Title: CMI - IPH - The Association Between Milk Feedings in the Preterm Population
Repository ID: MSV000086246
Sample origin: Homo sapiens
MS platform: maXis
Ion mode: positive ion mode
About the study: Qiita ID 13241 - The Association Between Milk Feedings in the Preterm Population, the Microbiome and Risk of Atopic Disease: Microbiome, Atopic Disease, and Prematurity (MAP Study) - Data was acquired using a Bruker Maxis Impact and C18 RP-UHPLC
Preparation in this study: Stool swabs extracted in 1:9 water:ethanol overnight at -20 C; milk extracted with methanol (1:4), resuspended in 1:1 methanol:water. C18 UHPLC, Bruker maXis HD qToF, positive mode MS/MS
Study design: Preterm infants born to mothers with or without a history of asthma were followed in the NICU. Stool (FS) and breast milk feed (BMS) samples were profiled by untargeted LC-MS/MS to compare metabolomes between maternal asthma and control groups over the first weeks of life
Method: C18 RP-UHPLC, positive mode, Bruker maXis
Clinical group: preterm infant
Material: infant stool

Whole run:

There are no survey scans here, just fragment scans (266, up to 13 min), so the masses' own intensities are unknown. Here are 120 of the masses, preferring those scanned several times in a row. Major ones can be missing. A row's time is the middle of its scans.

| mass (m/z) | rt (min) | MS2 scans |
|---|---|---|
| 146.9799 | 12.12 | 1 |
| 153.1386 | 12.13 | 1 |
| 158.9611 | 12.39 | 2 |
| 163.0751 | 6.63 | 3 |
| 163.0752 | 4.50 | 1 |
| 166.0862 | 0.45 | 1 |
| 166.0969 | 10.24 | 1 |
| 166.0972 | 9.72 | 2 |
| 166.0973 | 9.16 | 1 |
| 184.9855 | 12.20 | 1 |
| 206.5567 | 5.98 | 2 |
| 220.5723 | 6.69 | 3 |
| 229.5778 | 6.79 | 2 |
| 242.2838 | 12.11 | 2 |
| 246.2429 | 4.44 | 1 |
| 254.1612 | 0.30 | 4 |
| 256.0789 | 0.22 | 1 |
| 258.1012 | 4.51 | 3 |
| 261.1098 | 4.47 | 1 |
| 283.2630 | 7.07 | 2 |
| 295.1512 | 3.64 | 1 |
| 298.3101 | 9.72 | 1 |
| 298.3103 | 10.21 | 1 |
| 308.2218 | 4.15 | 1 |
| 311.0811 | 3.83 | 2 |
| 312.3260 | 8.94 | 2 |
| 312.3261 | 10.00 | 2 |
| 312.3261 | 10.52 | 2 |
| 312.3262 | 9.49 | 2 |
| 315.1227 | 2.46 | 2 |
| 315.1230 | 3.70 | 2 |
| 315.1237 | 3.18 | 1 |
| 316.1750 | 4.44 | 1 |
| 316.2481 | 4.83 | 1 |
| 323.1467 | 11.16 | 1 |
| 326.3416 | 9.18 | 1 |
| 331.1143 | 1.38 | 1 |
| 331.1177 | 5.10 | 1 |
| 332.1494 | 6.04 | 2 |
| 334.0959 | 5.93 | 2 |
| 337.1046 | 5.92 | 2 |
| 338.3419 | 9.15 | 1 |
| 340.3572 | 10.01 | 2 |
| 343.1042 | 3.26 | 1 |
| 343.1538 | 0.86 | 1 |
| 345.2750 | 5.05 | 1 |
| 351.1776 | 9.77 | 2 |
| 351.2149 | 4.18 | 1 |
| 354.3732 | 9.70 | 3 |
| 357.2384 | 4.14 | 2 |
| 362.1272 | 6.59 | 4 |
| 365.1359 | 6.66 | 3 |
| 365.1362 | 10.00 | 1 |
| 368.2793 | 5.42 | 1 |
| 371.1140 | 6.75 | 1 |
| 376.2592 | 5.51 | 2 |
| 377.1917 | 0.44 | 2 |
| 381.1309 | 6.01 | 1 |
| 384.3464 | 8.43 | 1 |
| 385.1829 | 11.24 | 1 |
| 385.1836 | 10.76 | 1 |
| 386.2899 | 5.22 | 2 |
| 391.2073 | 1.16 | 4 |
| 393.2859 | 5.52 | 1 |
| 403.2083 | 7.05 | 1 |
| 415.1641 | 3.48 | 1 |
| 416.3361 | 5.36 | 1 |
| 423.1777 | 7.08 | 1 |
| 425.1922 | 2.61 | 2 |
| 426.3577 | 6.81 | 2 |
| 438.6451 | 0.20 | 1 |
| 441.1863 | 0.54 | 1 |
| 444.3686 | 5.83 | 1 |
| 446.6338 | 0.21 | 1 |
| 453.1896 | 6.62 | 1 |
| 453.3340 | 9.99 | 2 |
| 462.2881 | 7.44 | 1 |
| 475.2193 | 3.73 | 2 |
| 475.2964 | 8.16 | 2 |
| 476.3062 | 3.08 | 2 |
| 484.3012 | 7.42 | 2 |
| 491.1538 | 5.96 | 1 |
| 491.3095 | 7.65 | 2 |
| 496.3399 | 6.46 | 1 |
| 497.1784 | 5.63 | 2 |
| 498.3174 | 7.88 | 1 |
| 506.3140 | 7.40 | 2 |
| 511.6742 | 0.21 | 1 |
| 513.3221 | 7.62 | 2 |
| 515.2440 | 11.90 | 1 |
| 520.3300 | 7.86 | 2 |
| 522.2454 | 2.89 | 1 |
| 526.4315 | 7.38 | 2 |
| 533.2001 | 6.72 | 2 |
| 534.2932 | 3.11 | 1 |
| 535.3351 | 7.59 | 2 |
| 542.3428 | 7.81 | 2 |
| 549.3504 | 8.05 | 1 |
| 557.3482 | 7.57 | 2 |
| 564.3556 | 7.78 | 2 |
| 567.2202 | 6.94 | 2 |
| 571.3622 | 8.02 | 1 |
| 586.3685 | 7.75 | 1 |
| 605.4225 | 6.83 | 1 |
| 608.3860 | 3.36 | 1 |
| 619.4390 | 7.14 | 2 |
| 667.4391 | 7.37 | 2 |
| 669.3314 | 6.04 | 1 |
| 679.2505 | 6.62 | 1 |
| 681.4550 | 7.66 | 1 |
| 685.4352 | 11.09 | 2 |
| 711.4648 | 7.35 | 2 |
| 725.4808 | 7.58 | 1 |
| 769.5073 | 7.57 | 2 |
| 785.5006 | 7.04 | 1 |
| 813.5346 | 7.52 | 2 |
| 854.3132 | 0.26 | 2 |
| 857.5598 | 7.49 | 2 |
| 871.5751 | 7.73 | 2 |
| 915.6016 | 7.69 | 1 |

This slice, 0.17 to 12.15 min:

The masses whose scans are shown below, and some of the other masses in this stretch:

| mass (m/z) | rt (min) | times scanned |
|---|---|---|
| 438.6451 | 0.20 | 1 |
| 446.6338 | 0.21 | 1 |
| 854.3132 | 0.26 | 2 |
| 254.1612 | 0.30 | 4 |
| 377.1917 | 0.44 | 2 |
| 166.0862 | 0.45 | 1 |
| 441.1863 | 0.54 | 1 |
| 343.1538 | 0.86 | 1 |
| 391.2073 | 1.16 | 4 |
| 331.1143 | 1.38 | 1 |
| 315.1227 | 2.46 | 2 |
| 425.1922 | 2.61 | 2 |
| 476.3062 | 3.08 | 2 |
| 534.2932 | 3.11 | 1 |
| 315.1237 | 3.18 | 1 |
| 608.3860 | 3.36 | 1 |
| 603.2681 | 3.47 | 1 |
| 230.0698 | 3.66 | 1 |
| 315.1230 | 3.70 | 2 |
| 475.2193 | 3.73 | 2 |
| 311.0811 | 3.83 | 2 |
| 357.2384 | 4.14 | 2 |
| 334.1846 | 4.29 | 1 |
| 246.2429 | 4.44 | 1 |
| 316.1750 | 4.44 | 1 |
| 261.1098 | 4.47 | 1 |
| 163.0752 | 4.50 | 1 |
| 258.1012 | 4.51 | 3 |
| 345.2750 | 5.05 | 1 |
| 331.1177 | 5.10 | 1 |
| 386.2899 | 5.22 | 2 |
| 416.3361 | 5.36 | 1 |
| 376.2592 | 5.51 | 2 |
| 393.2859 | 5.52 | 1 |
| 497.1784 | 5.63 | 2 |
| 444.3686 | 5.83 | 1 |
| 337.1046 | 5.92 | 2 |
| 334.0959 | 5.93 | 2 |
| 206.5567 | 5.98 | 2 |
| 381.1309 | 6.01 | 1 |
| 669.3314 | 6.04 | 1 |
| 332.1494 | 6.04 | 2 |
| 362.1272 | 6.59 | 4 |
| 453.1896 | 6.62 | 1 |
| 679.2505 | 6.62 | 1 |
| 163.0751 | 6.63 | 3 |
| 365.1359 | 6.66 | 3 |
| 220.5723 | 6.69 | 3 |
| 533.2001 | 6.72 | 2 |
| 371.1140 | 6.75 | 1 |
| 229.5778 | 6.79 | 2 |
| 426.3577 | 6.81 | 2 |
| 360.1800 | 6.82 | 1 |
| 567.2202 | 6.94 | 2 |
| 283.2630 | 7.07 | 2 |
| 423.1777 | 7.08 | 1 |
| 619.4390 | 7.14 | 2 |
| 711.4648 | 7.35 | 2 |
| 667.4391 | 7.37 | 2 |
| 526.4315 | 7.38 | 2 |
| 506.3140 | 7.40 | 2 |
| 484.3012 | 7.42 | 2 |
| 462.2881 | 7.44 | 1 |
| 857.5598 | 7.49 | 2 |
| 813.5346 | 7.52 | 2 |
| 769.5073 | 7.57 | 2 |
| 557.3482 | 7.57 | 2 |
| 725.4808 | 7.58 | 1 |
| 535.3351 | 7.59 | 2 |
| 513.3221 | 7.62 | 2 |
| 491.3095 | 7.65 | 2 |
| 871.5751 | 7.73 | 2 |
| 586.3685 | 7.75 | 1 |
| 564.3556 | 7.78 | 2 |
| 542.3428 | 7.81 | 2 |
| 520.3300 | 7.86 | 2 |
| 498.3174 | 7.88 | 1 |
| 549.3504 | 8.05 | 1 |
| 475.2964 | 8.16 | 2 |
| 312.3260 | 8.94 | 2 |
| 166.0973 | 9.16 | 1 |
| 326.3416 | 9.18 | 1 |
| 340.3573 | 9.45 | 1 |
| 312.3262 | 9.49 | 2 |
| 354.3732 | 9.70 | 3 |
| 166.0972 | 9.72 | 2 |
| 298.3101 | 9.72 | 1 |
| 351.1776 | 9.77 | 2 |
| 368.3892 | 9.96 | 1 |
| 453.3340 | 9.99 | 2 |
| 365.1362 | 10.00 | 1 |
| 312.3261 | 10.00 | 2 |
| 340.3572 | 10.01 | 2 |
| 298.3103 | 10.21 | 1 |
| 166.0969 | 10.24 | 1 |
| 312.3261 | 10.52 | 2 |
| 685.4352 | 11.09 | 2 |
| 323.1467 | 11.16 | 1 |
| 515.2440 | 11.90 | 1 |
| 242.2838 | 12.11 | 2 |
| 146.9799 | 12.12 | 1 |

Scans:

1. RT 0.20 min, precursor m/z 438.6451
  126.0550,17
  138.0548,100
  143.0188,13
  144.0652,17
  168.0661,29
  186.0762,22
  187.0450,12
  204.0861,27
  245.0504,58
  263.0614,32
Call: By mass alone: 168.0661 C8H10NO3+, 144.0652 C6H10NO3+.

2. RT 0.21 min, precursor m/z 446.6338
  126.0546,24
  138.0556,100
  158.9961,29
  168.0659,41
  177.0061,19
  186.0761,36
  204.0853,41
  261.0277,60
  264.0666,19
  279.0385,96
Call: By mass alone: 168.0659 C8H10NO3+, 138.0556 C7H8NO2+.

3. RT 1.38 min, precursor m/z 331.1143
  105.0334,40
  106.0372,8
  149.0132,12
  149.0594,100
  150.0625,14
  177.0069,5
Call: Ion C16H20NaO6+, likely [M+Na]+ of C16H20O6; structure open. Confidence 0.83.
Chance of each structure for C16H20O6 [M+Na]+:
- 2-[2-(2-prop-2-enoyloxyethoxy)ethoxy]ethyl benzoate, C=CC(=O)OCCOCCOCCOC(=O)c1ccccc1 9%
- CCOC(=O)CC1(C2(c3ccccc3)OCCO2)OCCO1 8%
- not listed 83%
Annotated peaks:
- 149.0594: C9H9O2+
- 105.0334: C7H5O+

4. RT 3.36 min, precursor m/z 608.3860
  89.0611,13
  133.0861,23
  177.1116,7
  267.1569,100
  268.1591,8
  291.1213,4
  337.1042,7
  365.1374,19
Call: Tentative composition C26H58NO14+.

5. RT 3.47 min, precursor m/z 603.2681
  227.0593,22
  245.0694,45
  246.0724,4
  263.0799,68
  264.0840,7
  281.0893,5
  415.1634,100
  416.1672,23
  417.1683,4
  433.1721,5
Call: Tentative formulas, best first: C32H40N2NaO8+ 0.10.

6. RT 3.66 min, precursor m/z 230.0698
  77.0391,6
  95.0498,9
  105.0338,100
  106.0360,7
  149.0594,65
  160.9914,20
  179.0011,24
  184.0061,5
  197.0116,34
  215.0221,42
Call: By mass alone: 95.0498 C6H7O+, 77.0391 C6H5+.

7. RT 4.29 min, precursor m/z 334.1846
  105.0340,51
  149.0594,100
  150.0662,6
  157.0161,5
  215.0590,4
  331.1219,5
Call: Tentative composition C15H28NO7+. This ion alone may not settle the call. Confidence 0.87.
Annotated peaks:
- 149.0594: C9H9O2+
- 105.0340: C7H5O+

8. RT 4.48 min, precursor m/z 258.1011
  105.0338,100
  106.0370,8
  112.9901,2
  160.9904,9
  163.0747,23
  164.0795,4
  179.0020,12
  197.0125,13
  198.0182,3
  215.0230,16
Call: Likely calcium adduct ion: CaC10H20NO4+. Confidence 0.52.

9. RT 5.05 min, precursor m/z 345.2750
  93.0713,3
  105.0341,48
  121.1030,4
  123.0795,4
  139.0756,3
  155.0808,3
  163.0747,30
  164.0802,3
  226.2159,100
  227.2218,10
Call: Likely CCCCCCCCCCCC(=O)NCCN(CCO)CC(=O)O or a close isomer (C18H36N2O4, [M+H]+). Confidence 0.75.
Annotated peaks:
- 226.2159: C14H28NO+
- 163.0747: C10H11O2+
- 105.0341: C7H5O+

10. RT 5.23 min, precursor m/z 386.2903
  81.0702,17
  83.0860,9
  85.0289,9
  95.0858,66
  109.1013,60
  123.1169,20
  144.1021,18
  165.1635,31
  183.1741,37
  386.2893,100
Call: Ion C21H40NO5+, likely [M+H]+ of C21H39NO5; structure open. Confidence 0.85.
Annotated peaks:
- 386.2893: C21H40NO5+ (precursor)
- 183.1741: C12H23O+
- 165.1635: C12H21+
- 144.1021: C7H14NO2+
- 123.1169: C9H15+
- 109.1013: C8H13+
- 95.0858: C7H11+
- 85.0289: C4H5O2+
- 83.0860: C6H11+
- 81.0702: C6H9+

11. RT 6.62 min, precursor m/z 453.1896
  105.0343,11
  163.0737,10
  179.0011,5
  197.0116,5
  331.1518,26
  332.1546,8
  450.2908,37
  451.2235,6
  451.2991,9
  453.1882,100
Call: Tentative composition C24H30NaO7+.

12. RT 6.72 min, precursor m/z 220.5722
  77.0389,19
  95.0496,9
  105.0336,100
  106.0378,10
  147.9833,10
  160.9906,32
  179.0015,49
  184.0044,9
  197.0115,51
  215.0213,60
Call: No annotation.

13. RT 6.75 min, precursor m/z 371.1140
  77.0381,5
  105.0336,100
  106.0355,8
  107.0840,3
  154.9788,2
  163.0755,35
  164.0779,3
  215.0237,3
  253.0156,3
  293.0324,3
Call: Tentative formulas, best first: C21H15N4O3+ 0.16.

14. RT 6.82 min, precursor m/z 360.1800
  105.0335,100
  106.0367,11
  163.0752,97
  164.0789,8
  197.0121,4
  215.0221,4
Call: [M+NH4]+ of C20H22O5; best candidate, uncertain: Di(propylene glycol) dibenzoate, CC(COCC(C)OC(=O)c1ccccc1)OC(=O)c1ccccc1. Confidence 0.63.
Chance of each structure for C20H22O5 [M+NH4]+:
- Di(propylene glycol) dibenzoate, CC(COCC(C)OC(=O)c1ccccc1)OC(=O)c1ccccc1 63%
- 2-(2-benzoyloxypropoxy)propyl benzoate, CC(COC(=O)c1ccccc1)OCC(C)OC(=O)c1ccccc1 14%
- 2-(1-benzoyloxypropan-2-yloxy)propyl benzoate, CC(COC(=O)c1ccccc1)OC(C)COC(=O)c1ccccc1 6%
- 3-(3-benzoyloxypropoxy)propyl benzoate, O=C(OCCCOCCCOC(=O)c1ccccc1)c1ccccc1 4%
- not listed 13%
Annotated peaks:
- 163.0752: C10H11O2+
- 105.0335: C7H5O+

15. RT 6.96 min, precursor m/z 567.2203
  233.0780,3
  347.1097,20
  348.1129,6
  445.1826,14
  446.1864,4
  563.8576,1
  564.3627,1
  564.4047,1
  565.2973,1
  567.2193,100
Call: Ion C29H36NaO10+, likely [M+Na]+ of C29H36O10; structure open. Confidence 0.82.
Annotated peaks:
- 567.2193: C29H36NaO10+ (precursor)
- 347.1097: C16H20NaO7+
- 233.0780: C11H14NaO4+

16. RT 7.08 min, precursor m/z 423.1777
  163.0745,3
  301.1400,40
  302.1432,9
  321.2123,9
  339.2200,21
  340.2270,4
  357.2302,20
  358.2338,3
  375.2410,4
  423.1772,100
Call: Ion C23H28NaO6+, likely [M+Na]+ of C23H28O6; structure open.

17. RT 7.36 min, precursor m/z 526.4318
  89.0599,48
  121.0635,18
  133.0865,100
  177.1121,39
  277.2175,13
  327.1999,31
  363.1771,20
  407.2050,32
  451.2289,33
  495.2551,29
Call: Tentative composition C27H60NO8+. Confidence 0.53.
Annotated peaks:
- 327.1999: C14H31O8+
- 277.2175: C18H29O2+

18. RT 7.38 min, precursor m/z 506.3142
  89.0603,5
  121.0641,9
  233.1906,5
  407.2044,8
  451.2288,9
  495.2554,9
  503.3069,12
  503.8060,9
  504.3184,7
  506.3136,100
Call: By mass alone: 89.0603 C4H9O2+. Often a marker: 89.0603 (polyethylene glycol unit); isomers are possible.

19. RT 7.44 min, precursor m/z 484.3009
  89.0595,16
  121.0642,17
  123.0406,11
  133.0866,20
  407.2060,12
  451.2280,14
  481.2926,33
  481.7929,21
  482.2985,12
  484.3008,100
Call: By mass alone: 133.0866 C6H13O3+, 89.0595 C4H9O2+. Often a marker: 133.0866 (polyethylene glycol unit), 89.0595 (polyethylene glycol unit); isomers are possible.

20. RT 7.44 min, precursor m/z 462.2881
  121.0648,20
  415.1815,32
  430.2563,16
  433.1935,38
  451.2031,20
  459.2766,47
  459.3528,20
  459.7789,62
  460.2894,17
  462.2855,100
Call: Not annotated.

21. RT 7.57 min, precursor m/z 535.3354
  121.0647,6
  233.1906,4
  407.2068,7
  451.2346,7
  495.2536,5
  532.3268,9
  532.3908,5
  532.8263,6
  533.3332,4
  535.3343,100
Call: Not annotated.

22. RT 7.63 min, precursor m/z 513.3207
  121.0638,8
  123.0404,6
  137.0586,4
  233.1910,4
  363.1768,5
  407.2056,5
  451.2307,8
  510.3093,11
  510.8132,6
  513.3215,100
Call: Unknown.

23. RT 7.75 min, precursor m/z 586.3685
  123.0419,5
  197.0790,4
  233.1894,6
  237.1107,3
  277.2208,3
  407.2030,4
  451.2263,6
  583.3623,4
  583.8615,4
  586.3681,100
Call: Not annotated.

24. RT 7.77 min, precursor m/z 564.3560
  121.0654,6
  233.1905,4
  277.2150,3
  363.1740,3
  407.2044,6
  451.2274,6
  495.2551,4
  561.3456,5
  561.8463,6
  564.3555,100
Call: Tentative composition C24H54NO13+. The call may need more than this one scan.

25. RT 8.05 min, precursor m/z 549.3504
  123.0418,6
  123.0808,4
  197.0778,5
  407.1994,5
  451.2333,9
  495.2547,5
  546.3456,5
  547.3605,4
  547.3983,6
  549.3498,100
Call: By mass alone: 123.0808 C8H11O+.

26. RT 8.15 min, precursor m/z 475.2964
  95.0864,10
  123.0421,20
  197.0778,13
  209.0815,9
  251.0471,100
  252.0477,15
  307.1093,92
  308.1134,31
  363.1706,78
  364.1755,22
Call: Ion C28H44O4P+, likely [M+H]+ of C28H43O4P; structure open. Confidence 0.86. Class: Organic phosphoric acids and derivatives.
Annotated peaks:
- 363.1706: C20H28O4P+
- 307.1093: C16H20O4P+
- 251.0471: C12H12O4P+
- 95.0864: C7H11+

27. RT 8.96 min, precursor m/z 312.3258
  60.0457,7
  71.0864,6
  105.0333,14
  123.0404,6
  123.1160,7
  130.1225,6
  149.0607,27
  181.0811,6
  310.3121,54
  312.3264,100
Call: Tentative composition C20H42NO+.

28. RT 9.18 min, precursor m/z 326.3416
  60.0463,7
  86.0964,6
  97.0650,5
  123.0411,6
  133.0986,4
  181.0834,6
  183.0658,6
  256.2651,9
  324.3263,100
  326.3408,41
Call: Ion formula C21H44NO+; adduct and structure open.

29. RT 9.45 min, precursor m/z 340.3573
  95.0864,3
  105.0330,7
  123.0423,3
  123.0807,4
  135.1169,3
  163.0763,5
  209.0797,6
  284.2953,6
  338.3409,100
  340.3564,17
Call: Ion formula C22H46NO+; adduct and structure open.

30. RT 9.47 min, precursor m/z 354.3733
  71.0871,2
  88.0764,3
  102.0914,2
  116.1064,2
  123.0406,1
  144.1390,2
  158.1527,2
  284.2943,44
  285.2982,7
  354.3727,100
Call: Ion C23H48NO+, likely [M+H]+ of C23H47NO; structure open. Confidence 0.98. Class: Fatty Acyls.
Annotated peaks:
- 354.3727: C23H48NO+ (precursor)
- 284.2943: C18H38NO+ (C5H10 lost)
- 116.1064: C6H14NO+
- 102.0914: C5H12NO+
- 88.0764: C4H10NO+

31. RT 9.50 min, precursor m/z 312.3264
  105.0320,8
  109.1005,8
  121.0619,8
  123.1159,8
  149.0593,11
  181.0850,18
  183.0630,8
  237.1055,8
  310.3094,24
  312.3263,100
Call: Tentative composition C20H42NO+. A better scan would help confirm this.

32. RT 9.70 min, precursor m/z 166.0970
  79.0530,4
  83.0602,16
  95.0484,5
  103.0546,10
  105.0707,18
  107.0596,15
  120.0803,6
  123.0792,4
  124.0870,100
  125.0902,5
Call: Tentative composition C8H12N3O+. Confidence 0.63.
Annotated peaks:
- 124.0870: C6H10N3+ (C2H2O lost)
- 107.0596: C6H7N2+ (C2H5NO lost)
- 95.0484: C6H7O+ (C2H5N3 lost)
- 83.0602: C4H7N2+ (C4H5NO lost)

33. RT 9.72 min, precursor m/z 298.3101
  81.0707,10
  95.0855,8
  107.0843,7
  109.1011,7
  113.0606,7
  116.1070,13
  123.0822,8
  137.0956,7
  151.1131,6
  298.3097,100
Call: Ion C19H40NO+, likely [M+H]+ of C19H39NO; structure open.

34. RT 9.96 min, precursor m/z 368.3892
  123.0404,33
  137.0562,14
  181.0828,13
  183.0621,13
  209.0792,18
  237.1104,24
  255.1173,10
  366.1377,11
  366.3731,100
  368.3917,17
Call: No confident match or formula.

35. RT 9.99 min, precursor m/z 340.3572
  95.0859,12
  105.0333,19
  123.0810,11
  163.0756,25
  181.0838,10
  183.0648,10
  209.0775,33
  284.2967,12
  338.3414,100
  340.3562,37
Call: Ion formula C22H46NO+; adduct and structure open. A better scan would help confirm this.

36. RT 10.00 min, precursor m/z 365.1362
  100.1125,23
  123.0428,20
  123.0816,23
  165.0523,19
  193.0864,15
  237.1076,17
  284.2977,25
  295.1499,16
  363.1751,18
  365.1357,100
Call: Tentative composition C20H22NaO5+.

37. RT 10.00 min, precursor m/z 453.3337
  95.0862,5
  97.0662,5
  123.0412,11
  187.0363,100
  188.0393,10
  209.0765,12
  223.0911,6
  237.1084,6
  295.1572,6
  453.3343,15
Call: Tentative composition C28H46NaO3+. Confidence 0.59.
Chance of each structure for C28H46O3 [M+Na]+:
- Cc1cc(O)c(C=O)c2c1OC(C)(CCCC(C)CCCC(C)CCCC(C)C)CC2 11%
- CC(=CCC1=C(O)C(C)=C(C)C(=O)C1=O)CCCC(C)CCCC(C)CCCC(C)C 6%
- Cc1c(O)cc2c(c1C)OC(C)(CCCC(C)CCCC(C)CCCC(C)C)CC2=O 5%
- CC(=O)c1c(O)ccc2c1OC(C)(CCCC(C)CCCC(C)CCCC(C)C)CC2 5%
- Cc1c(O)cc2c(c1C=O)OC(C)(CCCC(C)CCCC(C)CCCC(C)C)CC2 5%
- not listed 68%
Annotated peaks:
- 453.3343: C28H46NaO3+ (precursor)
- 187.0363: C9H8NaO3+
- 95.0862: C7H11+

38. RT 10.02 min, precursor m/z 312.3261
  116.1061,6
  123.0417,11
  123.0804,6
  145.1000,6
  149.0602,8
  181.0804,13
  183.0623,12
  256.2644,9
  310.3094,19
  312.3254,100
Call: Tentative composition C20H42NO+. A better scan would help confirm this.

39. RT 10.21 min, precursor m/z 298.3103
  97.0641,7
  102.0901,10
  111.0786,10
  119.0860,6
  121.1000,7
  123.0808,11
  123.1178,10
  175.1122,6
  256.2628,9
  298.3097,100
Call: Ion formula C19H40NO+; adduct and structure open. A better scan would help confirm this.

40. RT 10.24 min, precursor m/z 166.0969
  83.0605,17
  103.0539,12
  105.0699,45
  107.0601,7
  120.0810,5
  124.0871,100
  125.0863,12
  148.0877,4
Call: Tentative composition C8H12N3O+. Confidence 0.63.
Annotated peaks:
- 124.0871: C6H10N3+ (C2H2O lost)
- 107.0601: C6H7N2+ (C2H5NO lost)
- 83.0605: C4H7N2+ (C4H5NO lost)

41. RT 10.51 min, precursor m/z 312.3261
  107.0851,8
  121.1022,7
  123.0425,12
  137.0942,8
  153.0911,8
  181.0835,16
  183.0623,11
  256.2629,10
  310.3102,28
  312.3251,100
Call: Tentative composition C20H42NO+.

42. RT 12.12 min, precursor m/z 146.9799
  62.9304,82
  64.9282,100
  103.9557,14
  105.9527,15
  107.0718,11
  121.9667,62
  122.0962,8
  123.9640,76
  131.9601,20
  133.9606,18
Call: Likely inorganic or metal-containing ion. Confidence 0.80.

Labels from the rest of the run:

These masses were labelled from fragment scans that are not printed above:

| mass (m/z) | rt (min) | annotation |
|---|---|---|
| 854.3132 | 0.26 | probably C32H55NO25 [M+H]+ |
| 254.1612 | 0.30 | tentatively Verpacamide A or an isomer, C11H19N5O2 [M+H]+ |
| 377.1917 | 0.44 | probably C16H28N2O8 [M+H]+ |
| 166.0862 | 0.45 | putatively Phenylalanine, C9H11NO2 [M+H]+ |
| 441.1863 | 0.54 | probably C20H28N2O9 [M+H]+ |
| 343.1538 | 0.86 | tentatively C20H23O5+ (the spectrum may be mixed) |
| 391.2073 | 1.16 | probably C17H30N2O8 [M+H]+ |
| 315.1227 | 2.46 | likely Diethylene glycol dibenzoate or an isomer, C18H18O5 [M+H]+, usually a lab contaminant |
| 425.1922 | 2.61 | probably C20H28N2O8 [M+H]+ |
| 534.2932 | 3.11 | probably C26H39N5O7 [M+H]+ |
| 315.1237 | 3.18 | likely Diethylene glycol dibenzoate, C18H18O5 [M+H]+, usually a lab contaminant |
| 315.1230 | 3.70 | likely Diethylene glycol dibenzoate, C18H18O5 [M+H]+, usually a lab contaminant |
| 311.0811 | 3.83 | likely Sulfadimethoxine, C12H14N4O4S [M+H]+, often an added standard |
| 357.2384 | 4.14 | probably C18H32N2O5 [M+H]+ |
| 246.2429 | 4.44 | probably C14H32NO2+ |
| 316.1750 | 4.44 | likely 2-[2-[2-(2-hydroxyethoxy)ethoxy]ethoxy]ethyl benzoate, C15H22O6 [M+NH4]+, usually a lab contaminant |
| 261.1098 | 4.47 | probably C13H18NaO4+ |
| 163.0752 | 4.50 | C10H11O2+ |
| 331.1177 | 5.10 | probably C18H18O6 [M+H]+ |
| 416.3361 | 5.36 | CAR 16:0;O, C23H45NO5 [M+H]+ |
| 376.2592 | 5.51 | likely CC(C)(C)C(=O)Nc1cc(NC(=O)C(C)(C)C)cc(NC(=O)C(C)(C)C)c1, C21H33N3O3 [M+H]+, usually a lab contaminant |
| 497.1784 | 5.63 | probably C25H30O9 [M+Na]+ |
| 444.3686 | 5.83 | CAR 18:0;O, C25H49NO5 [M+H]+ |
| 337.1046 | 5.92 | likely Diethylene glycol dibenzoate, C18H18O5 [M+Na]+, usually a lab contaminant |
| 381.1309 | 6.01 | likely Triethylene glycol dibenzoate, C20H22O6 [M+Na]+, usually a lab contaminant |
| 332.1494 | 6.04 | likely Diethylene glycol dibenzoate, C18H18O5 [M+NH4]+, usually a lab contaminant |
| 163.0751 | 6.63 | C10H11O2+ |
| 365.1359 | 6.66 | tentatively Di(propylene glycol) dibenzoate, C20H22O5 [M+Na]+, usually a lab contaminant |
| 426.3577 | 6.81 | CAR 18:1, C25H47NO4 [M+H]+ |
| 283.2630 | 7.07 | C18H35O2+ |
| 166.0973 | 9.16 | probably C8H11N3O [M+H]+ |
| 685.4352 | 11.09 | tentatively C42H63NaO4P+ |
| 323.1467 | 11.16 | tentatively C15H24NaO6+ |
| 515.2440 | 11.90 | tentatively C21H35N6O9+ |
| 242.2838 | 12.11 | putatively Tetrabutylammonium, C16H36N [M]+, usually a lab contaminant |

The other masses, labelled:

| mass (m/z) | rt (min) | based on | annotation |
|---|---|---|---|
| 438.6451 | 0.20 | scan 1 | unknown |
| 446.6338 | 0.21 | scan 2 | unknown |
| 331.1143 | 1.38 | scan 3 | probably C16H20O6 [M+Na]+ |
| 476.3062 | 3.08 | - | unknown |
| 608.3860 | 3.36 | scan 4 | tentatively C26H58NO14+ |
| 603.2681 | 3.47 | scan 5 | unknown |
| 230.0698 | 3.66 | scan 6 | unknown |
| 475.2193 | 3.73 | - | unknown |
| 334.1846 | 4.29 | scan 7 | tentatively C15H28NO7+ |
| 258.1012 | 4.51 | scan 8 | probably a calcium adduct ion |
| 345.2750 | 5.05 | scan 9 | likely CCCCCCCCCCCC(=O)NCCN(CCO)CC(=O)O or an isomer, C18H36N2O4 [M+H]+, usually a lab contaminant |
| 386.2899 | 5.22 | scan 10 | probably C21H39NO5 [M+H]+ |
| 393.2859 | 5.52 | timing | probably [M+NH4]+ of the molecule that gives 376.2592 (C21H33N3O3), usually a lab contaminant |
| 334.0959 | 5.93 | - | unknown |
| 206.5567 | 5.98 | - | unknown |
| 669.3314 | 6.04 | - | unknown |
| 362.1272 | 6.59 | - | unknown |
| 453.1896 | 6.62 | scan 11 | tentatively C24H30NaO7+ |
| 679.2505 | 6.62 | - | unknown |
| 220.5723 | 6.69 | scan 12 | unknown |
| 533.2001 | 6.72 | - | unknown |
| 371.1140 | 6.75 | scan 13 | unknown |
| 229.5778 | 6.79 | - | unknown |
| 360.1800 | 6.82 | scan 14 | tentatively Di(propylene glycol) dibenzoate, C20H22O5 [M+NH4]+, usually a lab contaminant |
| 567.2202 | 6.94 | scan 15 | probably C29H36O10 [M+Na]+ |
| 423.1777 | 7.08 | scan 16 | probably C23H28O6 [M+Na]+ |
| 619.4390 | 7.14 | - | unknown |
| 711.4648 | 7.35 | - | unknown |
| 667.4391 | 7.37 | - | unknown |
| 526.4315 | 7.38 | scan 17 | tentatively C27H60NO8+ |
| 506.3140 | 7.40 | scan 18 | unknown |
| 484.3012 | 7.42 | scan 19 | unknown |
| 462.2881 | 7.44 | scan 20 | unknown |
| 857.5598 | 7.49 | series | probably an ethoxylated polymer, in a series with steps of C2H4O |
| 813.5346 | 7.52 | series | probably an ethoxylated polymer, in a series with steps of C2H4O |
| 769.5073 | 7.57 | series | probably an ethoxylated polymer, in a series with steps of C2H4O |
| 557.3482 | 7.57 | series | probably an ethoxylated polymer, in a series with steps of C2H4O |
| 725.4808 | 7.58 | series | probably an ethoxylated polymer, in a series with steps of C2H4O |
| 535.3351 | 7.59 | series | probably an ethoxylated polymer, in a series with steps of C2H4O |
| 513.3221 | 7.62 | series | probably an ethoxylated polymer, in a series with steps of C2H4O |
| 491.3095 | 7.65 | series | probably an ethoxylated polymer, in a series with steps of C2H4O |
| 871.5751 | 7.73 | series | probably an ethoxylated polymer, in a series with steps of C2H4O |
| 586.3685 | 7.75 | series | probably an ethoxylated polymer, in a series with steps of C2H4O |
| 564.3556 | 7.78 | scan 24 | tentatively C24H54NO13+, in a PEG-type series, so probably a contaminant |
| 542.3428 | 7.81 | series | probably an ethoxylated polymer, in a series with steps of C2H4O |
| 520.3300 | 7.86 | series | probably an ethoxylated polymer, in a series with steps of C2H4O |
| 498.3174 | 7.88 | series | probably an ethoxylated polymer, in a series with steps of C2H4O |
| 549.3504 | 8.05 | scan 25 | unknown |
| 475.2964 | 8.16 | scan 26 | probably C28H43O4P [M+H]+ |
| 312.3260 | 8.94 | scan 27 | tentatively C20H42NO+ |
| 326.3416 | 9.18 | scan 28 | probably C21H44NO+ |
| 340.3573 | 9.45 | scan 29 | probably C22H46NO+ |
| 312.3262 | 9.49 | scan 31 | tentatively C20H42NO+ |
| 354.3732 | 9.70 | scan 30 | probably C23H47NO [M+H]+ |
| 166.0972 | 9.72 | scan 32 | tentatively C8H12N3O+ |
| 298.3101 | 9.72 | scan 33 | probably C19H39NO [M+H]+ |
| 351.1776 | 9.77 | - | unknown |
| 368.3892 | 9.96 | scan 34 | unknown |
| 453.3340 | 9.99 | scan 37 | tentatively C28H46NaO3+ |
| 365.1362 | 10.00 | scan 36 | tentatively C20H22NaO5+ |
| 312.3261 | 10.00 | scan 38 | tentatively C20H42NO+ |
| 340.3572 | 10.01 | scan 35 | probably C22H46NO+ |
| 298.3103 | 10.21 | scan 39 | probably C19H40NO+ |
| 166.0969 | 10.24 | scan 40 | tentatively C8H12N3O+ |
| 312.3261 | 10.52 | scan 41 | tentatively C20H42NO+ |
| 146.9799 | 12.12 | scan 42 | probably an inorganic or metal-containing ion |

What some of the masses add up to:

- At 5.51 min, 2 masses probably come from one molecule, likely CC(C)(C)C(=O)Nc1cc(NC(=O)C(C)(C)C)cc(NC(=O)C(C)(C)C)c1 (C21H33N3O3), usually a lab contaminant: 376.2592 [M+H]+ and 393.2859 [M+NH4]+.